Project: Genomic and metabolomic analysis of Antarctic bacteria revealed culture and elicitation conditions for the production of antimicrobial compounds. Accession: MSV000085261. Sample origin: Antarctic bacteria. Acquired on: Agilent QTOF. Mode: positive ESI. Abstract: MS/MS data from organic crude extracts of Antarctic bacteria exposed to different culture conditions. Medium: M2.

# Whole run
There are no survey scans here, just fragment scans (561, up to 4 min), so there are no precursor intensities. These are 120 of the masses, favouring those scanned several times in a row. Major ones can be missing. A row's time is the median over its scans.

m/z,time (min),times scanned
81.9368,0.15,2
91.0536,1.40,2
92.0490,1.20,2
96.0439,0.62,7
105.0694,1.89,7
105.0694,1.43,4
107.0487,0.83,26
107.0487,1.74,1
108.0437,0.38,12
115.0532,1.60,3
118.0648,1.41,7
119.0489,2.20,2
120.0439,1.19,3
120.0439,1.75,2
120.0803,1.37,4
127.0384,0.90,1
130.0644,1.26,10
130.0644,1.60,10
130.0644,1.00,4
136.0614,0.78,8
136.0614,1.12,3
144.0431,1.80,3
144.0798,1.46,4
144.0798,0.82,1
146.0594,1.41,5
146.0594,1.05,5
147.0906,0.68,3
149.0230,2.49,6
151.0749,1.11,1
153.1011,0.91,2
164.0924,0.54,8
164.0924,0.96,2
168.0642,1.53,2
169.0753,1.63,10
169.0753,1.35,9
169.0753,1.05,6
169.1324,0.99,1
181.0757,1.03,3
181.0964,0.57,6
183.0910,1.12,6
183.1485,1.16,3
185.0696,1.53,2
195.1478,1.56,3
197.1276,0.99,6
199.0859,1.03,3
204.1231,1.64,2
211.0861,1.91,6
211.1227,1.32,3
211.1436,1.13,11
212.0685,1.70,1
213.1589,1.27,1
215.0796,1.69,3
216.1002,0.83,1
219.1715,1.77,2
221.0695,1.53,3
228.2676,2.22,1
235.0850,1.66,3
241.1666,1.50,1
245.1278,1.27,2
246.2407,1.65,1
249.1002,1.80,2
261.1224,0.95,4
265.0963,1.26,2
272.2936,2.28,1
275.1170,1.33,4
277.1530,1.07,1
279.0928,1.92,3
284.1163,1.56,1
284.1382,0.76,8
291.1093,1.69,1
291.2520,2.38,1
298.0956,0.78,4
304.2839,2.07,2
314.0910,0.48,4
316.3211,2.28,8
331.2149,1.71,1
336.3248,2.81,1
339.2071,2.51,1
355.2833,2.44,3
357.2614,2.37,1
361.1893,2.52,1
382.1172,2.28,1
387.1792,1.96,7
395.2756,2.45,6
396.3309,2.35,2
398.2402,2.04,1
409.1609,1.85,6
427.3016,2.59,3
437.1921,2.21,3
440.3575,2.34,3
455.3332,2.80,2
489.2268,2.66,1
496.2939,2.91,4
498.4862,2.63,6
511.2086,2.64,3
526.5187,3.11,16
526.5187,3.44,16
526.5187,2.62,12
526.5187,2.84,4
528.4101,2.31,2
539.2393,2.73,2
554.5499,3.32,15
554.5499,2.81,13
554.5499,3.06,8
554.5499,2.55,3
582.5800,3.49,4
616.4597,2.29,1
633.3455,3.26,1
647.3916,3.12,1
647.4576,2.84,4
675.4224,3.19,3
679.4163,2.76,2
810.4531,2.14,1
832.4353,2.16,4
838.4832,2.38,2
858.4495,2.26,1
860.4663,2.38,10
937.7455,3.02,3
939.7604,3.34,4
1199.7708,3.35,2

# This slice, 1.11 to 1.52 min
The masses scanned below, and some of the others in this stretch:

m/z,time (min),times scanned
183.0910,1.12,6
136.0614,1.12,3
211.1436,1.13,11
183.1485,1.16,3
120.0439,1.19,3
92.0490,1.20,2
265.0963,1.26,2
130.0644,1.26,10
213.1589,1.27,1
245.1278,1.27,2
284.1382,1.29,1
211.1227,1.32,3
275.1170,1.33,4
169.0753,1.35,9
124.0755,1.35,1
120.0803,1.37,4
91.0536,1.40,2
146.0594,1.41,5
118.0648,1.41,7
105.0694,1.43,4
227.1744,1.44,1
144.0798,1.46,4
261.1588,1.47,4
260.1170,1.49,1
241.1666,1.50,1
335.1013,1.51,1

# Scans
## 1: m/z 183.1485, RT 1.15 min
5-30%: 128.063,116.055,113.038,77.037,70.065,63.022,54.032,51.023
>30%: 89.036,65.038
Ion formula probably C10H19N2O+. This scan alone may not settle the call. Much of the strong signal is not assigned to this ion.

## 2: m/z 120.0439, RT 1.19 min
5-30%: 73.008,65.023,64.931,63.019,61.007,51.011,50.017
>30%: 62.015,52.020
C7H6NO+; most likely C7H5NO as [M+H]+. No structure assigned. (p = 0.95).
Structure candidates for C7H5NO [M+H]+, most likely first:
- Anthranil, c1ccc2nocc2c1 (0.24)
- Benzisoxazole, c1ccc2oncc2c1 (0.04)
- other (0.72)

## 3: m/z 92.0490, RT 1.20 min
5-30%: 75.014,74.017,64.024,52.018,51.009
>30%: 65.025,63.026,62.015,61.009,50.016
C6H6N+; most likely C6H5N as [M+H]+. No structure assigned. (p = 0.90)

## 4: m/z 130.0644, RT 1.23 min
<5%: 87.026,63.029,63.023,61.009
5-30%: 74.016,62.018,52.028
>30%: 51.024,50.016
Level 2: Quinoline | C9H7N | [M+H]+ | c1ccc2ncccc2c1 A positional isomer or stereoisomer could give the same spectrum. Class: Quinolines and derivatives.

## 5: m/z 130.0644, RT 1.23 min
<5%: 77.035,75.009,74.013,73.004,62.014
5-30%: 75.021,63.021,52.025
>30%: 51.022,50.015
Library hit: Quinoline; C9H7N; [M+H]+; c1ccc2cccnc2c1. (Organoheterocyclic compounds > Quinolines and derivatives)

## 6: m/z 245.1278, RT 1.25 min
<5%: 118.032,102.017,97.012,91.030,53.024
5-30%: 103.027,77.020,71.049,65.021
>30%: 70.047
Ion formula probably C14H17N2O2+. This scan alone may not settle the call. Much of the strong signal is not assigned to this ion.

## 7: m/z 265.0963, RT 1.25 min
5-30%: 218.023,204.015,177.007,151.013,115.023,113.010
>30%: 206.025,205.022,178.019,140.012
Ion formula probably C16H13N2O2+. This scan alone may not settle the call. Much of the strong signal is not assigned to this ion.

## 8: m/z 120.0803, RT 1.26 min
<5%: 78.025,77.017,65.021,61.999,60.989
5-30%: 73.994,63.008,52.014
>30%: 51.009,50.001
Composition C8H10N+; not identified further. (p = 0.99)

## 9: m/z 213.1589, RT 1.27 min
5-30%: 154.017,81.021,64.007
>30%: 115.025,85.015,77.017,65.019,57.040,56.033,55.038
Ion formula probably C11H21N2O2+. This scan alone may not settle the call. Much of the strong signal is not assigned to this ion.

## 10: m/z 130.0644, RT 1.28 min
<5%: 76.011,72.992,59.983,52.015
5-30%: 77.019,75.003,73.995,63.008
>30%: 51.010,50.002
Likely Quinoline, c1ccc2ncccc2c1 (C9H7N, [M+H]+). (p = 0.74).
Structure candidates for C9H7N [M+H]+, most likely first:
- Quinoline, c1ccc2ncccc2c1 (0.74)
- Isoquinoline, c1ccc2cnccc2c1 (0.06)
- other (0.20)

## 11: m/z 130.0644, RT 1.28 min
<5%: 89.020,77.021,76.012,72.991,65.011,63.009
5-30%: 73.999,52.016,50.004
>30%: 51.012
Ion formula probably C9H8N+. Much of the strong signal is not assigned to this ion.

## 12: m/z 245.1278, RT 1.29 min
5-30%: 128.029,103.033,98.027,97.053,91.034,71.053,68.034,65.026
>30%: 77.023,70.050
Ion formula probably C14H17N2O2+. This scan alone may not settle the call. Much of the strong signal is not assigned to this ion.

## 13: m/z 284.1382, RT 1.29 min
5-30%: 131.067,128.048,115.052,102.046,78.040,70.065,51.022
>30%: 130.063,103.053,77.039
[M+H]+ of C16H17N3O2; probably cyclo(L-Trp-L-Pro), O=C1NC(Cc2c[nH]c3ccccc23)C(=O)N2CCCC12 or a near isomer. (p = 0.81)

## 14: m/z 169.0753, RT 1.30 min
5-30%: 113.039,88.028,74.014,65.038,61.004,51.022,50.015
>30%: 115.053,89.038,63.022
Fragment formulas: 115.053 C9H7+, 113.039 C9H5+, 89.038 C7H5+, 63.022 C5H3+. [M+H]+ of C11H8N2; best candidate, uncertain: Norharman, c1ccc2c(c1)[nH]c1cnccc12. (p = 0.52).
Structure candidates for C11H8N2 [M+H]+, most likely first:
- Norharman, c1ccc2c(c1)[nH]c1cnccc12 (0.52)
- C1=Cc2c[nH]c3cccc(c23)C=N1 (0.04)
- other (0.44)

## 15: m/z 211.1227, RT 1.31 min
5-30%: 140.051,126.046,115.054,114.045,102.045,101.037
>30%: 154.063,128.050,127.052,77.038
Peaks explained: 140.051 C10H6N+, 128.050 C9H6N+, 101.037 C8H5+, 77.038 C6H5+. C14H15N2+; most likely C14H14N2 as [M+H]+. No structure assigned. Much of the strong signal is not assigned to this ion.

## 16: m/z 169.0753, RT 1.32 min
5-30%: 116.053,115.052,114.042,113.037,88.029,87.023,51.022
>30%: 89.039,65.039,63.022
Fragments: 113.037 C9H5+, 89.039 C7H5+, 65.039 C5H5+, 63.022 C5H3+, 51.022 C4H3+. [M+H]+ of C11H8N2; best candidate, uncertain: Norharman, c1ccc2c(c1)[nH]c1cnccc12. (p = 0.53).
Structure candidates for C11H8N2 [M+H]+, most likely first:
- Norharman, c1ccc2c(c1)[nH]c1cnccc12 (0.53)
- C1=Cc2c[nH]c3cccc(c23)C=N1 (0.04)
- other (0.43)

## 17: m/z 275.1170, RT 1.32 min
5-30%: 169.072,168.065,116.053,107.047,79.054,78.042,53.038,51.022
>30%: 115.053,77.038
By mass alone: 79.054 C6H7+.

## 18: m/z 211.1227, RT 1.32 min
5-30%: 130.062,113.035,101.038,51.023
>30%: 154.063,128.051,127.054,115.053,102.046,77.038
C14H15N2+; most likely C14H14N2 as [M+H]+. No structure assigned. This scan alone may not settle the call. (p = 0.72)

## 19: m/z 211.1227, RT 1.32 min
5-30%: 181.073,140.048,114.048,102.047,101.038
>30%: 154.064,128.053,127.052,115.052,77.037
Ion formula probably C14H15N2+. This scan alone may not settle the call. Much of the strong signal is not assigned to this ion.

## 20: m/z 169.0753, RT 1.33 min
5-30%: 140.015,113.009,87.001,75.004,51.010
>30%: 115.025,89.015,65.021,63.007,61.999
Composition C11H9N2+; not identified further. This scan alone may not settle the call. Much of the strong signal is not assigned to this ion.

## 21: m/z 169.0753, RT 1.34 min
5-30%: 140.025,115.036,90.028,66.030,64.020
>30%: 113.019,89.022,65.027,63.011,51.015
Composition C11H9N2+; not identified further. This scan alone may not settle the call. Much of the strong signal is not assigned to this ion.

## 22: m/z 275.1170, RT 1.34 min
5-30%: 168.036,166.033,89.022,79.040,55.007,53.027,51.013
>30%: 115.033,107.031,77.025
By mass alone: 89.022 C3H5O3+.

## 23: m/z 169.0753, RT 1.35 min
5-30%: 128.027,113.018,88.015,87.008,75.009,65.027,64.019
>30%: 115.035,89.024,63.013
Composition C11H9N2+; not identified further. This scan alone may not settle the call. Much of the strong signal is not assigned to this ion.

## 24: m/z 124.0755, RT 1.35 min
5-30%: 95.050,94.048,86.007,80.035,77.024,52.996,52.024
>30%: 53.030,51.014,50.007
Composition C7H10NO+; not identified further. Much of the strong signal is not assigned to this ion.

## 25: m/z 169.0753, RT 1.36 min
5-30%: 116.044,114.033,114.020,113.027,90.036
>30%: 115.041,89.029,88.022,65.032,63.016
Ion formula probably C11H9N2+. The call may need more than this one scan. Much of the strong signal is not assigned to this ion.

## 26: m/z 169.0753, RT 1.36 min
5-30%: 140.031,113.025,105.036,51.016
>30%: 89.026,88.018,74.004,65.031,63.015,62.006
Composition C11H9N2+; not identified further. This scan alone may not settle the call. Much of the strong signal is not assigned to this ion.

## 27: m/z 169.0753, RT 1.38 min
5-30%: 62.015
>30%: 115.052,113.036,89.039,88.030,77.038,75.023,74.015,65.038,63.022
Peaks explained: 89.039 C7H5+, 63.022 C5H3+. [M+H]+ of C11H8N2; best candidate, uncertain: Norharman, c1ccc2c(c1)[nH]c1cnccc12. (p = 0.52).
Structure candidates for C11H8N2 [M+H]+, most likely first:
- Norharman, c1ccc2c(c1)[nH]c1cnccc12 (0.52)
- C1=Cc2c[nH]c3cccc(c23)C=N1 (0.04)
- other (0.44)

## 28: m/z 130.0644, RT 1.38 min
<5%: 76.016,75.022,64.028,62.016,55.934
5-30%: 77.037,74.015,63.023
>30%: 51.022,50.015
Diagnostic: 77.037 phenyl. Quinoline, C9H7N, [M+H]+, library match (level 2). SMILES c1ccc2ncccc2c1. Belongs to Quinolines and derivatives.

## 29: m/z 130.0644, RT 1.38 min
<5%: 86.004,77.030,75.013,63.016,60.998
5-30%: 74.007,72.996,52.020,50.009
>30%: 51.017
Ion formula probably C9H8N+. Much of the strong signal is not assigned to this ion.

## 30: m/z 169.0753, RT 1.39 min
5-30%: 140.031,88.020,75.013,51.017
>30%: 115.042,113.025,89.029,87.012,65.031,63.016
Composition C11H9N2+; not identified further. This scan alone may not settle the call. Much of the strong signal is not assigned to this ion.

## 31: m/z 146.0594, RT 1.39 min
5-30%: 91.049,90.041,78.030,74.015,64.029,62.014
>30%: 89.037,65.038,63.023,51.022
Peaks explained: 89.037 C7H5+, 65.038 C5H5+, 63.023 C5H3+, 51.022 C4H3+. Composition C9H8NO+; not identified further. (p = 1.00) Likely class: Indoles and derivatives.

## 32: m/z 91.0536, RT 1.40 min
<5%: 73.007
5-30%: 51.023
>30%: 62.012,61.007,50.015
Ion formula probably C7H7+. (p = 0.83)

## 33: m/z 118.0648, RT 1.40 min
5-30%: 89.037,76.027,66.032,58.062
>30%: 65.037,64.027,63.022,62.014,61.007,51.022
Fragment formulas: 65.037 C5H5+, 63.022 C5H3+, 51.022 C4H3+. Composition C8H8N+; not identified further. (p = 1.00) Likely class: Indoles and derivatives.

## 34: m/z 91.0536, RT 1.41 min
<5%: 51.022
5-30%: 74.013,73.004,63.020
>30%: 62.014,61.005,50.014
Ion formula probably C7H7+. (p = 0.83)

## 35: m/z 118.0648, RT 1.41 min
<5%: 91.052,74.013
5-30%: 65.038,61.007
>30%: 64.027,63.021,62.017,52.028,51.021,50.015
Composition C8H8N+; not identified further. This scan alone may not settle the call. Much of the strong signal is not assigned to this ion.

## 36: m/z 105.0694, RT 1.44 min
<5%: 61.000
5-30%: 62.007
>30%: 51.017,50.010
Composition C8H9+; not identified further. Much of the strong signal is not assigned to this ion.

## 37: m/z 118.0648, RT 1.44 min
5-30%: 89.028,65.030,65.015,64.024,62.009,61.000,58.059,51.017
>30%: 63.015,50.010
Ion formula probably C8H8N+. Much of the strong signal is not assigned to this ion.

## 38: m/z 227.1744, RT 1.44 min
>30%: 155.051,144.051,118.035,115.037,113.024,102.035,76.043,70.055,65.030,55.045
Ion formula probably C12H23N2O2+. This scan alone may not settle the call. Much of the strong signal is not assigned to this ion.

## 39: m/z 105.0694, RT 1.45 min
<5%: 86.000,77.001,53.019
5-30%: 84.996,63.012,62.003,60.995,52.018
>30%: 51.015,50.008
Composition C8H9+; not identified further. Much of the strong signal is not assigned to this ion.

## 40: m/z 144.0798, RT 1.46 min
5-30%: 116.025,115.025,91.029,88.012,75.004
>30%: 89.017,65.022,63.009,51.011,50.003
Composition C10H10N+; not identified further. This scan alone may not settle the call. Much of the strong signal is not assigned to this ion.

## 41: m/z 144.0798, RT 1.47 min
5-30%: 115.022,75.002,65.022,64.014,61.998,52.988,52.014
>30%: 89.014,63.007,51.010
Composition C10H10N+; not identified further. This scan alone may not settle the call. Much of the strong signal is not assigned to this ion.

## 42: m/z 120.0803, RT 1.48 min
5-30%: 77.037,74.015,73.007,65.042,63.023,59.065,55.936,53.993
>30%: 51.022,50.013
Fragment formulas: 63.023 C5H3+, 51.022 C4H3+. Composition C8H10N+; not identified further. (p = 1.00)

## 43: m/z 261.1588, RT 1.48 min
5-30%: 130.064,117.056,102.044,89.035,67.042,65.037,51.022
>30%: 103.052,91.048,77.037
C15H21N2O2+; most likely C15H20N2O2 as [M+H]+. No structure assigned. This scan alone may not settle the call. (p = 0.75)

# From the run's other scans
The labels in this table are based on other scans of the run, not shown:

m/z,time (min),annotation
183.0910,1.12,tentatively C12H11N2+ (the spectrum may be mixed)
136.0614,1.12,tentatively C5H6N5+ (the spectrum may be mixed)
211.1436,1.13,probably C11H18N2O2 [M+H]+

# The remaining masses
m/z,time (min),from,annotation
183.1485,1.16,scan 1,tentatively C10H19N2O+ (the spectrum may be mixed)
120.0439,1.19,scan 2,probably C7H5NO [M+H]+
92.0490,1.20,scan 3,probably C6H5N [M+H]+
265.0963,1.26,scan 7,tentatively C16H13N2O2+ (the spectrum may be mixed)
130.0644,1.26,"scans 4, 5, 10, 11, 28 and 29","putatively Quinoline, C9H7N [M+H]+"
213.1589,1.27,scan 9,tentatively C11H21N2O2+ (the spectrum may be mixed)
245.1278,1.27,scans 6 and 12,tentatively C14H17N2O2+ (the spectrum may be mixed)
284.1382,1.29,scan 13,"likely cyclo(L-Trp-L-Pro) or an isomer, C16H17N3O2 [M+H]+"
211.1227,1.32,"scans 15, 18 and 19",probably C14H14N2 [M+H]+ (the spectrum may be mixed)
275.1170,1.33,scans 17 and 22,unknown
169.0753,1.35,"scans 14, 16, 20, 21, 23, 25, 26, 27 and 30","tentatively Norharman, C11H8N2 [M+H]+"
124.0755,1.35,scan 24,probably C7H10NO+ (the spectrum may be mixed)
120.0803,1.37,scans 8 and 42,C8H10N+
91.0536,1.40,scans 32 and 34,tentatively C7H7+
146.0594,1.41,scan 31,C9H8NO+
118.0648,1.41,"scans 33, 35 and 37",C8H8N+
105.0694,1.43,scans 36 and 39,probably C8H9+ (the spectrum may be mixed)
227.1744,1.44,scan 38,tentatively C12H23N2O2+ (the spectrum may be mixed)
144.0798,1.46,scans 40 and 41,probably C10H10N+ (the spectrum may be mixed)
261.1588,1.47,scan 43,probably C15H20N2O2 [M+H]+
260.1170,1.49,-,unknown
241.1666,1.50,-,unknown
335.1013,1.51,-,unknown